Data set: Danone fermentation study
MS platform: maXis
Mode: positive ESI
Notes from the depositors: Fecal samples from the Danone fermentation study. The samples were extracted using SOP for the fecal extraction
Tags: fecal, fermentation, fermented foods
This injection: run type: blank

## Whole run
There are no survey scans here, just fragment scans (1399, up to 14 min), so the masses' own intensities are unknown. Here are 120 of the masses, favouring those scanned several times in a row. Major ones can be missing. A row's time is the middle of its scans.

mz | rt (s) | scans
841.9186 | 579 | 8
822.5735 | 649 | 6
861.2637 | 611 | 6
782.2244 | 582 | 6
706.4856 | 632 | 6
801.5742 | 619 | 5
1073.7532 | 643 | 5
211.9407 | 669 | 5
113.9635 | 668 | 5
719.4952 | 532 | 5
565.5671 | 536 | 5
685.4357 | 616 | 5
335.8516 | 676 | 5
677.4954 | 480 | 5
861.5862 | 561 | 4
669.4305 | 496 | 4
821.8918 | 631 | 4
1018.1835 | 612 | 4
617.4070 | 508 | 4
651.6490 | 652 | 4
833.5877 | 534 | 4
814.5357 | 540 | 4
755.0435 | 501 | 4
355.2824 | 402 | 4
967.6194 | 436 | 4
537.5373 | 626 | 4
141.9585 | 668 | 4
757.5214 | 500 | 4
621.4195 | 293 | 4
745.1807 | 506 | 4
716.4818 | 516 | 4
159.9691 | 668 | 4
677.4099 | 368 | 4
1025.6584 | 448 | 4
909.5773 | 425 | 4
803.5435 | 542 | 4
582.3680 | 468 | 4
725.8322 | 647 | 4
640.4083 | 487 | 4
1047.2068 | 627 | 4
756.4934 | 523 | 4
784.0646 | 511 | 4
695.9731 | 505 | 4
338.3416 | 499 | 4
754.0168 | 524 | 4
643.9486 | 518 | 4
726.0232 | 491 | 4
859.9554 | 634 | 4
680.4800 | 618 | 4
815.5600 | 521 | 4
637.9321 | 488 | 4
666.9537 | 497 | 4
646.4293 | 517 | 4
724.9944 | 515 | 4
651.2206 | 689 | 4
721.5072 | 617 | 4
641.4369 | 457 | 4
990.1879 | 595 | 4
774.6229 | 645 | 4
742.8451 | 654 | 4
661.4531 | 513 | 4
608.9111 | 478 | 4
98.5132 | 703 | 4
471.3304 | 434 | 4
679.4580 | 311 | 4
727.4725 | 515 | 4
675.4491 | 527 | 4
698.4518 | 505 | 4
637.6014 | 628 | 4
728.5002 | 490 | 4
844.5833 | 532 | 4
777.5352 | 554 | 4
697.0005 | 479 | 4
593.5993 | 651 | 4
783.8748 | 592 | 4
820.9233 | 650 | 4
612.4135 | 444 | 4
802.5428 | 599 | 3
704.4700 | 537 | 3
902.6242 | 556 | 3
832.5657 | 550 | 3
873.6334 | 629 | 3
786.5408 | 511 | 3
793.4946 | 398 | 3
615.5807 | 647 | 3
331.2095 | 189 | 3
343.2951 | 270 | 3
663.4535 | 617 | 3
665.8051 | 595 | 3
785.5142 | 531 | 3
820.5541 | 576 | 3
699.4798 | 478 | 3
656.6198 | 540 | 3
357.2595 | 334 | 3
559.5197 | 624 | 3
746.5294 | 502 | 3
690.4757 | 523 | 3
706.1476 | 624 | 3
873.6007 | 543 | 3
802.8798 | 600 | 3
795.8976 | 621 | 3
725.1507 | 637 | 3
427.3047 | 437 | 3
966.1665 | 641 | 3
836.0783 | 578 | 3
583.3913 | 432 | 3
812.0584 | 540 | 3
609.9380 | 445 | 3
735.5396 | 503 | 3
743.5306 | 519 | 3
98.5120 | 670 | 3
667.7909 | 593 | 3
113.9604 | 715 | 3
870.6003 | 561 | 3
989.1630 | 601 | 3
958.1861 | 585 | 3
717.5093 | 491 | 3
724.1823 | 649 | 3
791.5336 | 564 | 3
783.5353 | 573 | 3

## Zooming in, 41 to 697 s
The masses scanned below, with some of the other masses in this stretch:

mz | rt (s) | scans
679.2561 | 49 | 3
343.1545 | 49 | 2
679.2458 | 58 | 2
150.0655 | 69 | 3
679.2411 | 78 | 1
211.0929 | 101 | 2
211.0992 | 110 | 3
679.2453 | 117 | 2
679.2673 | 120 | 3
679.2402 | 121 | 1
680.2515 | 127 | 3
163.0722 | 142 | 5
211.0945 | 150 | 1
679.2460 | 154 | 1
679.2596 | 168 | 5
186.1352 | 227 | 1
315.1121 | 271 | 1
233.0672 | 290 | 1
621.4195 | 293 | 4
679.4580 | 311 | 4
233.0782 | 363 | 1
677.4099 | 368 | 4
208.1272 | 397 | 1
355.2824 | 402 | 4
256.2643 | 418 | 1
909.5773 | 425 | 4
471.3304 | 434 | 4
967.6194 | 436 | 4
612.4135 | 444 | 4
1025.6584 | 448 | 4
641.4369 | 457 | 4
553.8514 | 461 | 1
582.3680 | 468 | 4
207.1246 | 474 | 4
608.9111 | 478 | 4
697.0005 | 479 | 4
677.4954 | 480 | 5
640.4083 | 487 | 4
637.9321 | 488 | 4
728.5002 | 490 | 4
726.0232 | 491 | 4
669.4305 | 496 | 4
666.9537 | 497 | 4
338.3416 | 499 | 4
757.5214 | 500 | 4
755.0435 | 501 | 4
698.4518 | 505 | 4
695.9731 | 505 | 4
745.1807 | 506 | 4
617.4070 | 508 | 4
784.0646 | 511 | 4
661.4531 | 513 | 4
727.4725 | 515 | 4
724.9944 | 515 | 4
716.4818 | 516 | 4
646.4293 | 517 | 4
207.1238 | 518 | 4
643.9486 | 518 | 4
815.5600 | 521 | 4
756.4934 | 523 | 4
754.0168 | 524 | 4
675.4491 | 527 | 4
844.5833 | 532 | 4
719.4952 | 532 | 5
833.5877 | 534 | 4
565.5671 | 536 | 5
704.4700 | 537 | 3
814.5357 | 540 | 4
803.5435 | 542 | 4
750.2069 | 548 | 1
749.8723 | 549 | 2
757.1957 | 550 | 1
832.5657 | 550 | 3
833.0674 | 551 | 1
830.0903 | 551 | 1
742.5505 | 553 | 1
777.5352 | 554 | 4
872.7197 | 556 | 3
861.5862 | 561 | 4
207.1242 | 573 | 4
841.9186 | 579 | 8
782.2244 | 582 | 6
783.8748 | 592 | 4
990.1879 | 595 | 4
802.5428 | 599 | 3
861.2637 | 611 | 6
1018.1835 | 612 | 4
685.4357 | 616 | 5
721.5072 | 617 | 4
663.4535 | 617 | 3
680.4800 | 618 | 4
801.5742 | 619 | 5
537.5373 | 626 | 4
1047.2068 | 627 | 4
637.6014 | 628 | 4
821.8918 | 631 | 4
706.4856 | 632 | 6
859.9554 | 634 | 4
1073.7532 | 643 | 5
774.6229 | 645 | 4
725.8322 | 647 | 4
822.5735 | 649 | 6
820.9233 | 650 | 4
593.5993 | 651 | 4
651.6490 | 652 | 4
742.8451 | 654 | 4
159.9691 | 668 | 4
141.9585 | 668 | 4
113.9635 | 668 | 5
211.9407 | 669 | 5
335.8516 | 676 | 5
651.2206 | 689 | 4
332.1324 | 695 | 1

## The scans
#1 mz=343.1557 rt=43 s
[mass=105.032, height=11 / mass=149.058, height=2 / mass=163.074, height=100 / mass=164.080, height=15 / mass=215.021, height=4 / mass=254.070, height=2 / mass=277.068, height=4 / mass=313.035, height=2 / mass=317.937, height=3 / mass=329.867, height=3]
Tentative composition C20H23O5+. A better scan would help confirm this. Much of the strong signal is not assigned to this ion.

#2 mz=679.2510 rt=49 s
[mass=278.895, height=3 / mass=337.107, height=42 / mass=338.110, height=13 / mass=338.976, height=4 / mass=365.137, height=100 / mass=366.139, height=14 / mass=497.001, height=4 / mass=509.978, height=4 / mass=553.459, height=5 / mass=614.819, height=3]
Tentative formulas, best first: C38H40NaO10+, score 0.13. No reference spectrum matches.

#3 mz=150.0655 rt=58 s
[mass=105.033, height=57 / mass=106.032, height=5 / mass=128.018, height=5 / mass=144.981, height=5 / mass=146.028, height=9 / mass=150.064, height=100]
Tentative composition C7H8N3O+. A better scan would help confirm this.

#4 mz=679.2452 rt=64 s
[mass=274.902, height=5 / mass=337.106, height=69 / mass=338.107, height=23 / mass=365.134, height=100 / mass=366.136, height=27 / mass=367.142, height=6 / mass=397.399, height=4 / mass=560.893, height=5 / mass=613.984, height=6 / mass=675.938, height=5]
Likely formula C35H34N8O5S ([M+H]+, ion C35H35N8O5S+). A better scan would help confirm this. (p = 0.70).
Candidates for C35H34N8O5S [M+H]+, with the chance of each: [C-]#[N+]C(=Cc1cc2c(s1)-c1ccc(N(C)CCOC(=O)NCc3ccc(COc4nc(N)nc5nc[nH]c45)cc3)cc1C2(C)C)C(=O)OC, p=0.19 | COC(=O)C(C#N)=Cc1cc2c(s1)-c1ccc(N(C)CCOC(=O)NCc3ccc(COc4nc(N)nc5nc[nH]c45)cc3)cc1C2(C)C, p=0.11 | other, p=0.70

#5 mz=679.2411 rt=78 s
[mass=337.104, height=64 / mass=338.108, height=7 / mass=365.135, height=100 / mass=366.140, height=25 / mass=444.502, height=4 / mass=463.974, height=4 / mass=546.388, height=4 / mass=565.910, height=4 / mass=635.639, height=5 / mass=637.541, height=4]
Likely formula C35H34N8O5S ([M+H]+, ion C35H35N8O5S+). A better scan would help confirm this. (p = 0.70).
Candidates for C35H34N8O5S [M+H]+, with the chance of each: [C-]#[N+]C(=Cc1cc2c(s1)-c1ccc(N(C)CCOC(=O)NCc3ccc(COc4nc(N)nc5nc[nH]c45)cc3)cc1C2(C)C)C(=O)OC, p=0.20 | COC(=O)C(C#N)=Cc1cc2c(s1)-c1ccc(N(C)CCOC(=O)NCc3ccc(COc4nc(N)nc5nc[nH]c45)cc3)cc1C2(C)C, p=0.09 | other, p=0.71

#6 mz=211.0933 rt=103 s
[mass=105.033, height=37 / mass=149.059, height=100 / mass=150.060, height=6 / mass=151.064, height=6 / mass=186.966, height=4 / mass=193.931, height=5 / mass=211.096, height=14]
Tentative composition C9H16NaO4+. A better scan would help confirm this.

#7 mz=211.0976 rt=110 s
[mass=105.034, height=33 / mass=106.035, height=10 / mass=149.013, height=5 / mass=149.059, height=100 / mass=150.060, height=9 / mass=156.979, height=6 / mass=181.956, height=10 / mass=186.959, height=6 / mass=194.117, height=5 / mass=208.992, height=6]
[M+H]+ of C11H14O4; best candidate, uncertain: 2-(2-Hydroxyethoxy)ethyl benzoate, O=C(OCCOCCO)c1ccccc1. A better scan would help confirm this. (p = 0.69).
Annotated peaks: 149.059 = C9H9O2+ loss of C2H6O2 | 105.034 = C7H5O+ loss of C4H10O3
Candidates for C11H14O4 [M+H]+, with the chance of each: 2-(2-Hydroxyethoxy)ethyl benzoate, O=C(OCCOCCO)c1ccccc1, p=0.69 | other, p=0.31

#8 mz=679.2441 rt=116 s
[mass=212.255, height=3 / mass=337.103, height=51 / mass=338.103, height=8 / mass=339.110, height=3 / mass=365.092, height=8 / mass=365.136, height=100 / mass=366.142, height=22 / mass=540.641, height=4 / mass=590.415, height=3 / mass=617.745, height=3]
Tentative composition C35H35N8O5S+. A better scan would help confirm this. (p = 0.73).
Candidates for C35H34N8O5S [M+H]+, with the chance of each: [C-]#[N+]C(=Cc1cc2c(s1)-c1ccc(N(C)CCOC(=O)NCc3ccc(COc4nc(N)nc5nc[nH]c45)cc3)cc1C2(C)C)C(=O)OC, p=0.19 | COC(=O)C(C#N)=Cc1cc2c(s1)-c1ccc(N(C)CCOC(=O)NCc3ccc(COc4nc(N)nc5nc[nH]c45)cc3)cc1C2(C)C, p=0.10 | other, p=0.71

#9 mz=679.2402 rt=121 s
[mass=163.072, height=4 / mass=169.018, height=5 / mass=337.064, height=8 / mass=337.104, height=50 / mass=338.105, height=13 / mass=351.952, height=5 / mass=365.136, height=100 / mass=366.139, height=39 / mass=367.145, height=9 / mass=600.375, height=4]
Tentative composition C35H35N8O5S+. A better scan would help confirm this. (p = 0.54).
Annotated peaks: 169.018 = C5H5N4OS+
Candidates for C35H34N8O5S [M+H]+, with the chance of each: [C-]#[N+]C(=Cc1cc2c(s1)-c1ccc(N(C)CCOC(=O)NCc3ccc(COc4nc(N)nc5nc[nH]c45)cc3)cc1C2(C)C)C(=O)OC, p=0.14 | COC(=O)C(C#N)=Cc1cc2c(s1)-c1ccc(N(C)CCOC(=O)NCc3ccc(COc4nc(N)nc5nc[nH]c45)cc3)cc1C2(C)C, p=0.07 | other, p=0.79

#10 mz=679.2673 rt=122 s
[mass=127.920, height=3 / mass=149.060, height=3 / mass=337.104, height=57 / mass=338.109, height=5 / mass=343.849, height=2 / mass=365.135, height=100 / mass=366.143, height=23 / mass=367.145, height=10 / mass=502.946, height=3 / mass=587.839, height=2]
Tentative formulas, best first: C27H43N4O16+, score 0.21. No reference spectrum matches.

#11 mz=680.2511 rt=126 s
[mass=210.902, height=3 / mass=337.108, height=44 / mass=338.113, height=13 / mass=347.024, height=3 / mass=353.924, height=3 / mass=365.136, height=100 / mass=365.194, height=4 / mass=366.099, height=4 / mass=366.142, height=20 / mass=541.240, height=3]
Tentative formulas, best first: C25H47NO18P+, score 0.12. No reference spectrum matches.

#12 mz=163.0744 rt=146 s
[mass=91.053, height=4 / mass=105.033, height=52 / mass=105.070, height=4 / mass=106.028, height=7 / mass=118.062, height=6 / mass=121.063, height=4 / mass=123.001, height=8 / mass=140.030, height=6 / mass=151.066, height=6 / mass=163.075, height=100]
Likely formula C10H10O2 ([M+H]+, ion C10H11O2+). A better scan would help confirm this. (p = 0.78).
Annotated peaks: 163.075 = C10H11O2+ precursor | 105.070 = C8H9+ loss of C2H2O2 | 105.033 = C7H5O+ loss of C3H6O | 91.053 = C7H7+ loss of C3H4O2
Candidates for C10H10O2 [M+H]+, with the chance of each: Benzoylacetone, CC(=O)CC(=O)c1ccccc1, p=0.26 | 6-(furan-2-yl)hex-5-yn-2-one, CC(=O)CCC#Cc1ccco1, p=0.13 | [6-(2-methoxyethenyl)cyclohexa-2,4-dien-1-ylidene]methanone, COC=CC1C=CC=CC1=C=O, p=0.08 | Allyl benzoate, C=CCOC(=O)c1ccccc1, p=0.06 | other, p=0.47

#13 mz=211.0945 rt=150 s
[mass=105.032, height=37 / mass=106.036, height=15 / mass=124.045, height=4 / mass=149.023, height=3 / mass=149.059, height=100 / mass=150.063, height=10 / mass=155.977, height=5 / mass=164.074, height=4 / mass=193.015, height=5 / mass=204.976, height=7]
Tentative composition C9H16NaO4+. A better scan would help confirm this.

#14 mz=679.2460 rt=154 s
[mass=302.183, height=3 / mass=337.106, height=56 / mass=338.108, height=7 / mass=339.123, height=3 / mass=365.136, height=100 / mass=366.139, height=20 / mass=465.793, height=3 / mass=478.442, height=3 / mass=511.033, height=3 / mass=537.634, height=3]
No confident formula. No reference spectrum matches.

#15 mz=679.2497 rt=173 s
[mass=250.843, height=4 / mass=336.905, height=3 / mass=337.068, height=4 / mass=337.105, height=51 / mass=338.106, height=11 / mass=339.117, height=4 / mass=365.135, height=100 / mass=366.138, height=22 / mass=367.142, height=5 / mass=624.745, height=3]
Tentative composition C38H40NaO10+. Another ion of the same compound would help confirm this. (p = 0.79).
Annotated peaks: 365.135 = C20H22NaO5+

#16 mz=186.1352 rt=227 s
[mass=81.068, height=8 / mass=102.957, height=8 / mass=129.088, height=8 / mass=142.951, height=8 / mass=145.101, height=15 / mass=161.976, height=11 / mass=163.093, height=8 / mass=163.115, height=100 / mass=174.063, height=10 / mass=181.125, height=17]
No confident formula. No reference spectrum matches.

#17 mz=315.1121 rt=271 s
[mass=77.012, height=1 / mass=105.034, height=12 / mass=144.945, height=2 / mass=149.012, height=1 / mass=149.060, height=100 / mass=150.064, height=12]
Tentative formulas, best first: C12H19N4O4S+, score 0.14. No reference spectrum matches.

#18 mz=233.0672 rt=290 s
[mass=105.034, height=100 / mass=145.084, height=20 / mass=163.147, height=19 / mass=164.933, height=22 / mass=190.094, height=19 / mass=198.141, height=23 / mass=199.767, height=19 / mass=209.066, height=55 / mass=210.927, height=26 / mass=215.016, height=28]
Tentative formulas, best first: C10H9N4O3+, score 0.08. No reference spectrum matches.

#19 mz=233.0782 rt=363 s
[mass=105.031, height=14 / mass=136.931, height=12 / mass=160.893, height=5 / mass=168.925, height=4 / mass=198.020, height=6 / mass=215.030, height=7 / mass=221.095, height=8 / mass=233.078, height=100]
Tentative composition C11H14NaO4+.

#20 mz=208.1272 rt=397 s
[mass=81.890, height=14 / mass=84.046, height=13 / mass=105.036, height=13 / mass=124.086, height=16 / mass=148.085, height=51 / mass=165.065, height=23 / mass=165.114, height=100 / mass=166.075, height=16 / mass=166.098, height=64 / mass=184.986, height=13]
Likely formula C10H14N4O ([M+H]+, ion C10H15N4O+). What was isolated is the M+1 isotope of that ion. (p = 0.75)

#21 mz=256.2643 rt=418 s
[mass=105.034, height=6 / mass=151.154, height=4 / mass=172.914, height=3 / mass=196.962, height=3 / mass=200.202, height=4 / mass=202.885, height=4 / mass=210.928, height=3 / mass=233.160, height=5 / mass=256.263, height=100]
Composition C16H34NO+; not identified further. A better scan would help confirm this.

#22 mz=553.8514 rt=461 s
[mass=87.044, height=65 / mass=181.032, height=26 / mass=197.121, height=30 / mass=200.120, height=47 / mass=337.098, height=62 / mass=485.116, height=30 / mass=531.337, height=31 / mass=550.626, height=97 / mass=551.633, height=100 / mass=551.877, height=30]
Low-mass fragments fit 87.044 C4H7O2+. No confident formula. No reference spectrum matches.

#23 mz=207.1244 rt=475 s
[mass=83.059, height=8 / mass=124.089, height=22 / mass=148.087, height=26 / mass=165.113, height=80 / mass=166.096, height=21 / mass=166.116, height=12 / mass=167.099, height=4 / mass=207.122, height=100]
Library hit: CC1CC=NN1C(=O)c1cccnc1; C10H11N3O; [M+NH4]+. The isomer Azolimine (Cn1c(O)cn(-c2ccccc2)c1=N) fits about as well.
Annotated peaks: 207.122 = C10H15N4O+ precursor | 165.113 = C8H13N4+ loss of C2H2O | 148.087 = C8H10N3+ loss of C2H5NO

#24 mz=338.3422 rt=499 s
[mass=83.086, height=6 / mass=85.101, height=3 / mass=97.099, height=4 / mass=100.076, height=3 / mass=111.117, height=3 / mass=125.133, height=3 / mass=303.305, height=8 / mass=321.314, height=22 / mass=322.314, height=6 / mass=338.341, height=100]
Likely formula C22H43NO ([M+H]+, ion C22H44NO+). (p = 0.96).
Annotated peaks: 338.341 = C22H44NO+ precursor | 321.314 = C22H41O+ loss of NH3 | 303.305 = C22H39+ loss of H2O + NH3 | 125.133 = C9H17+ | 111.117 = C8H15+ | 100.076 = C5H10NO+ | 85.101 = C6H13+ | 83.086 = C6H11+

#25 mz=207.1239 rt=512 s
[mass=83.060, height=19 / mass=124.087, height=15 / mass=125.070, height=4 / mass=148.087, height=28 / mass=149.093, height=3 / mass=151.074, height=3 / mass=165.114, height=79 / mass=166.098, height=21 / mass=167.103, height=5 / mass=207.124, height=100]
Likely formula C10H14N4O ([M+H]+, ion C10H15N4O+). (p = 0.80).
Annotated peaks: 207.124 = C10H15N4O+ precursor | 166.098 = C8H12N3O+ loss of C2H3N | 165.114 = C8H13N4+ loss of C2H2O | 148.087 = C8H10N3+ loss of C2H5NO | 125.070 = C6H9N2O+ loss of C4H6N2 | 124.087 = C6H10N3+ loss of C4H5NO | 83.060 = C4H7N2+ loss of C6H8N2O

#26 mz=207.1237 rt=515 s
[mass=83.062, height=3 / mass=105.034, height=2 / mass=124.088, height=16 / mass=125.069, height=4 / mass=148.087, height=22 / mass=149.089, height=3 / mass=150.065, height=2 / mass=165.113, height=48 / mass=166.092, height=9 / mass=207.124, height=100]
Likely formula C10H14N4O ([M+H]+, ion C10H15N4O+). (p = 0.80).
Annotated peaks: 207.124 = C10H15N4O+ precursor | 165.113 = C8H13N4+ loss of C2H2O | 148.087 = C8H10N3+ loss of C2H5NO | 105.034 = C7H5O+ loss of C3H10N4

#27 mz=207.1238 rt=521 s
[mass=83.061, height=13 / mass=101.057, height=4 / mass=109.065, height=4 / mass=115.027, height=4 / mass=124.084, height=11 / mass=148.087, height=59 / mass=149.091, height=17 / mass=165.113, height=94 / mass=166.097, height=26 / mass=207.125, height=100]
Likely formula C10H14N4O ([M+H]+, ion C10H15N4O+). (p = 0.79).
Annotated peaks: 207.125 = C10H15N4O+ precursor | 166.097 = C8H12N3O+ loss of C2H3N | 165.113 = C8H13N4+ loss of C2H2O | 148.087 = C8H10N3+ loss of C2H5NO | 83.061 = C4H7N2+ loss of C6H8N2O

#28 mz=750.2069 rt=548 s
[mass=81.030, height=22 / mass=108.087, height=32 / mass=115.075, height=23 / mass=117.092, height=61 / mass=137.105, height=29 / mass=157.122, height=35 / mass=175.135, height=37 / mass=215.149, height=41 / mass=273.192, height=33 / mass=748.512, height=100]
No confident formula. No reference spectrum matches.

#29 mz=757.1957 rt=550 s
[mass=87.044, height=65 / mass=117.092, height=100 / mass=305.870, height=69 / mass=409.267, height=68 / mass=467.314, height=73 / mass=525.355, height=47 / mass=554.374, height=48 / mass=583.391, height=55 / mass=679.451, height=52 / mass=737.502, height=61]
Low-mass fragments fit 117.092 C6H13O2+, 87.044 C4H7O2+. No confident formula. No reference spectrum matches.

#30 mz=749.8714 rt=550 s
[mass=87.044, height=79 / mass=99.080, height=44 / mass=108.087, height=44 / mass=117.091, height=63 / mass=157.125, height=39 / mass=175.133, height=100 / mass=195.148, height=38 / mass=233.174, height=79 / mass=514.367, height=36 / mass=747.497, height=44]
Low-mass fragments fit 117.091 C6H13O2+, 87.044 C4H7O2+. No confident formula. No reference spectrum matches.

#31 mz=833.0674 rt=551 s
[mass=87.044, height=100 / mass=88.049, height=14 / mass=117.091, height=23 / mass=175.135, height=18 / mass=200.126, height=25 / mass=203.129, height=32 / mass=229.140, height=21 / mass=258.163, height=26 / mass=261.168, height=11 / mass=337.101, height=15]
Low-mass fragments fit 87.044 C4H7O2+. No confident formula. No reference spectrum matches.

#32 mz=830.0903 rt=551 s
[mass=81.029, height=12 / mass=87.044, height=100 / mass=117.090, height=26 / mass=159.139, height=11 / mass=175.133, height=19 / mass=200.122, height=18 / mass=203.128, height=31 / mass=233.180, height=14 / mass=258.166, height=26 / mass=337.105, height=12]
Low-mass fragments fit 159.139 C9H19O2+, 87.044 C4H7O2+. No confident formula. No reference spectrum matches.

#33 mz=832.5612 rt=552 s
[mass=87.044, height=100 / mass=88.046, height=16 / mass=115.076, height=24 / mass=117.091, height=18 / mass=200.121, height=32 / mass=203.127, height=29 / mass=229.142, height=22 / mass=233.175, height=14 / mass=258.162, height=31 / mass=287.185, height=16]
Low-mass fragments fit 115.076 C6H11O2+, 87.044 C4H7O2+. No confident formula. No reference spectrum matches.

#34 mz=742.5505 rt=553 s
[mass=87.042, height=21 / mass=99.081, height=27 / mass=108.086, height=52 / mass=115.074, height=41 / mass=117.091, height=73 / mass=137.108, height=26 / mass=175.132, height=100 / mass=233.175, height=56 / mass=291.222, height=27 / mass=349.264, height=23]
Low-mass fragments fit 137.108 C8H13N2+, 99.081 C6H11O+. No confident formula. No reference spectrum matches.

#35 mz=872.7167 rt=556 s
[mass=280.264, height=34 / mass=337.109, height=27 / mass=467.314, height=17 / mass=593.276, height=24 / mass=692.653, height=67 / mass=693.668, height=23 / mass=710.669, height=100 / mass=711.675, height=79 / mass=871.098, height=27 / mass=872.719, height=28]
Likely formula C50H97NO10 ([M+H]+, ion C50H98NO10+). (p = 0.75).
Annotated peaks: 872.719 = C50H98NO10+ precursor | 710.669 = C44H88NO5+ loss of C6H10O5 | 692.653 = C44H86NO4+ loss of C6H12O6 | 467.314 = C30H43O4+ | 280.264 = C18H34NO+

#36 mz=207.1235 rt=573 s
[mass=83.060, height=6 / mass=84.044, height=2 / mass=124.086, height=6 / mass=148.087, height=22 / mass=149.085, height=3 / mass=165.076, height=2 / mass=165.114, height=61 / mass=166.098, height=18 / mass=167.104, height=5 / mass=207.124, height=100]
Composition C10H15N4O+; not identified further. (p = 0.95).
Annotated peaks: 207.124 = C10H15N4O+ precursor | 166.098 = C8H12N3O+ loss of C2H3N | 165.114 = C8H13N4+ loss of C2H2O | 148.087 = C8H10N3+ loss of C2H5NO | 124.086 = C6H10N3+ loss of C4H5NO | 83.060 = C4H7N2+ loss of C6H8N2O

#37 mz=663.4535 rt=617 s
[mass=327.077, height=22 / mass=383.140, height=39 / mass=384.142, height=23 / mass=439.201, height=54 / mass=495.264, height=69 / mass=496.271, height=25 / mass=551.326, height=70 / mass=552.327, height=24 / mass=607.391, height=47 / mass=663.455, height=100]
C42H63O4P, [M+H]+: Tris(2,4-di-tert-butylphenyl)phosphate or an isomer (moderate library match). CC(C)(C)c1ccc(OP(=O)(Oc2ccc(C(C)(C)C)cc2C(C)(C)C)Oc2ccc(C(C)(C)C)cc2C(C)(C)C)c(C(C)(C)C)c1. (Organic acids and derivatives > Organic phosphoric acids and derivatives).
Annotated peaks: 663.455 = C42H64O4P+ precursor | 607.391 = C38H56O4P+ loss of C4H8 | 551.326 = C34H48O4P+ loss of C8H16 | 496.271 = C30H41O4P+• | 495.264 = C30H40O4P+ loss of C12H24 | 439.201 = C26H32O4P+ | 383.140 = C22H24O4P+ | 327.077 = C18H16O4P+

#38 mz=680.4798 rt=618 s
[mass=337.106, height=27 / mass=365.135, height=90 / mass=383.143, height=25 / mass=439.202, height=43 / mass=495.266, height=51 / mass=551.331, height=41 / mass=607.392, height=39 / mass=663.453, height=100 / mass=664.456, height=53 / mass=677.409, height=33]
Comes out with scan 37, and the two masses fit one molecule, C42H63O4P, as [M+H]+ there and [M+NH4]+ here. [M+NH4]+ of C42H63O4P, probably Tris(2,4-di-tert-butylphenyl)phosphate, CC(C)(C)c1ccc(OP(=O)(Oc2ccc(C(C)(C)C)cc2C(C)(C)C)Oc2ccc(C(C)(C)C)cc2C(C)(C)C)c(C(C)(C)C)c1.

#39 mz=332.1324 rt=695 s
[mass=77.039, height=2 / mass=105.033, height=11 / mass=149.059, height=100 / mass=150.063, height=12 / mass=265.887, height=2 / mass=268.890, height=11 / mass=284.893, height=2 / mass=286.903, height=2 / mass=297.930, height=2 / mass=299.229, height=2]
Tentative formulas, best first: C14H22NO8+, score 0.11. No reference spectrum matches.

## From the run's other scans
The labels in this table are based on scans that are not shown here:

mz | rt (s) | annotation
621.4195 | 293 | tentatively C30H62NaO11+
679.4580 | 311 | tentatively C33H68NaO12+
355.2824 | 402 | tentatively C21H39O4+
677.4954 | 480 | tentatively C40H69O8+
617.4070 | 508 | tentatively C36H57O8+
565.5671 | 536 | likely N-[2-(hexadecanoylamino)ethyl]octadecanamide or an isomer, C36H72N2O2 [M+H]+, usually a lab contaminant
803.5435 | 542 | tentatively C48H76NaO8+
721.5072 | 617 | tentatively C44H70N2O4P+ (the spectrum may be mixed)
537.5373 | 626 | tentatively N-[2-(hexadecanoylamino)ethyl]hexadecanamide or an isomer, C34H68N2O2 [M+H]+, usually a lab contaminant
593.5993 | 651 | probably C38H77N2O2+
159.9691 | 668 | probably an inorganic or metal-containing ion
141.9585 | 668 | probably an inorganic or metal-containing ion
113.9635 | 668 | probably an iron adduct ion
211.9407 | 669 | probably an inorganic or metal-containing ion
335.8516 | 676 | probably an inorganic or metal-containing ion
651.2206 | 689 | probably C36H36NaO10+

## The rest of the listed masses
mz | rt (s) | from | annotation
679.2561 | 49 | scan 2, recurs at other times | unknown (perhaps background, or a peak's tail)
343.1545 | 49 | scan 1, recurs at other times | tentatively C20H23O5+ (the spectrum may be mixed) (perhaps background, or a peak's tail)
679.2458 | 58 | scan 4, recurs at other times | probably C35H34N8O5S [M+H]+ (perhaps background, or a peak's tail)
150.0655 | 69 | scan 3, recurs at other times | tentatively C7H8N3O+ (perhaps background, or a peak's tail)
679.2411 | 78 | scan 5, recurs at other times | probably C35H34N8O5S [M+H]+ (perhaps background, or a peak's tail)
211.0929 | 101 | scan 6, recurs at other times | tentatively C9H16NaO4+ (perhaps background, or a peak's tail)
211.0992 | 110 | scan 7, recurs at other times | tentatively 2-(2-Hydroxyethoxy)ethyl benzoate, C11H14O4 [M+H]+, usually a lab contaminant (perhaps background, or a peak's tail)
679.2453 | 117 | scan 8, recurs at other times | tentatively C35H35N8O5S+ (perhaps background, or a peak's tail)
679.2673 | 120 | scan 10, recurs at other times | unknown (perhaps background, or a peak's tail)
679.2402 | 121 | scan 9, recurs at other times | tentatively C35H35N8O5S+ (perhaps background, or a peak's tail)
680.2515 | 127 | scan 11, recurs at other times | unknown (perhaps background, or a peak's tail)
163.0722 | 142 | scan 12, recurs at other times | probably C10H10O2 [M+H]+ (perhaps background, or a peak's tail)
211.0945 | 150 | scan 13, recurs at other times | tentatively C9H16NaO4+ (perhaps background, or a peak's tail)
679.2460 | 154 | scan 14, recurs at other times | unknown (perhaps background, or a peak's tail)
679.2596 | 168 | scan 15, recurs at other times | tentatively C38H40NaO10+ (perhaps background, or a peak's tail)
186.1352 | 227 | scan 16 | unknown
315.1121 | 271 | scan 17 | unknown
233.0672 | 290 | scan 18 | unknown
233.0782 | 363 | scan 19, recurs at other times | tentatively C11H14NaO4+ (perhaps background, or a peak's tail)
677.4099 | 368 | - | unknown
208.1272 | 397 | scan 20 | perhaps an isotope peak of C10H15N4O+
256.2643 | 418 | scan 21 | probably C16H34NO+
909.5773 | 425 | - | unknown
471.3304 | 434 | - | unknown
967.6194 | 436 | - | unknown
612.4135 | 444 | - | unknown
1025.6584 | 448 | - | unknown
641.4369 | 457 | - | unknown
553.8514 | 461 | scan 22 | unknown
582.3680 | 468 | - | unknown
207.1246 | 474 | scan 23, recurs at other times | putatively CC1CC=NN1C(=O)c1cccnc1 or an isomer, C10H11N3O [M+NH4]+ (perhaps background, or a peak's tail)
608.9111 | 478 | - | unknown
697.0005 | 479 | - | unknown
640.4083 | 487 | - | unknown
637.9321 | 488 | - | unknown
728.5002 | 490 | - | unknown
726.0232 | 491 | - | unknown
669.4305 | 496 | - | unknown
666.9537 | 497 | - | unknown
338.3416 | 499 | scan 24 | probably C22H43NO [M+H]+
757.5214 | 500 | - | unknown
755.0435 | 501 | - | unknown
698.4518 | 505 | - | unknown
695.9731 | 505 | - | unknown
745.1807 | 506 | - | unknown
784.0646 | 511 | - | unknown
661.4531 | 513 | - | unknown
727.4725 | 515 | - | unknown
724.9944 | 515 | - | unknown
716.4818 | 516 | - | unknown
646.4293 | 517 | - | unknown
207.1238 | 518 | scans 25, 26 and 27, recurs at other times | probably C10H14N4O [M+H]+ (perhaps background, or a peak's tail)
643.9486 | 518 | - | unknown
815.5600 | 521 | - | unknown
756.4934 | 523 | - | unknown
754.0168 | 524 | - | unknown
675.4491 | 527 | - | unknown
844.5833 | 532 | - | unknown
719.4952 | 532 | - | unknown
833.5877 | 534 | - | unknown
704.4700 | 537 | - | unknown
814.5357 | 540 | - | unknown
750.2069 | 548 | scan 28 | unknown
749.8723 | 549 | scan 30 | unknown
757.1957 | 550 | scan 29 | unknown
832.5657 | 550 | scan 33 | unknown
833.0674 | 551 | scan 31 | unknown
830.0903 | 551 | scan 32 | unknown
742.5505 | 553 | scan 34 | unknown
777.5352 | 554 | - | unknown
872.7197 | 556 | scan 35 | probably C50H97NO10 [M+H]+
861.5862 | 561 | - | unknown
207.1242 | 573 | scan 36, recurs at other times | C10H15N4O+ (perhaps background, or a peak's tail)
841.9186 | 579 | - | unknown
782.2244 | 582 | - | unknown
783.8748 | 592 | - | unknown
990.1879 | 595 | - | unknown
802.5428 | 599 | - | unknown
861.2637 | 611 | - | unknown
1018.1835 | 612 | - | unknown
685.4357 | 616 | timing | probably [M+Na]+ of the molecule that gives 680.4800 (likely Tris(2,4-di-tert-butylphenyl)phosphate), usually a lab contaminant
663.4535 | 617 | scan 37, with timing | probably [M+H]+ of the molecule that gives 680.4800 (likely Tris(2,4-di-tert-butylphenyl)phosphate), usually a lab contaminant
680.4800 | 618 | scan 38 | likely Tris(2,4-di-tert-butylphenyl)phosphate, C42H63O4P [M+NH4]+, usually a lab contaminant
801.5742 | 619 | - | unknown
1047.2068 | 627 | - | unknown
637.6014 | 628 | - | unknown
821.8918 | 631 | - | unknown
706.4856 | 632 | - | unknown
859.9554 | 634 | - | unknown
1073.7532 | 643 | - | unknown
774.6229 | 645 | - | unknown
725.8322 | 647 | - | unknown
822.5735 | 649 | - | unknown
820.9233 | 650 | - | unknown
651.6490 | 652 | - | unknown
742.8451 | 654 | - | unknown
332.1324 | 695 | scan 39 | unknown

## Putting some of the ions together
- At 618 s, 3 masses probably come from one molecule, likely Tris(2,4-di-tert-butylphenyl)phosphate (C42H63O4P), usually a lab contaminant: 680.4800 [M+NH4]+, 663.4535 [M+H]+ and 685.4357 [M+Na]+.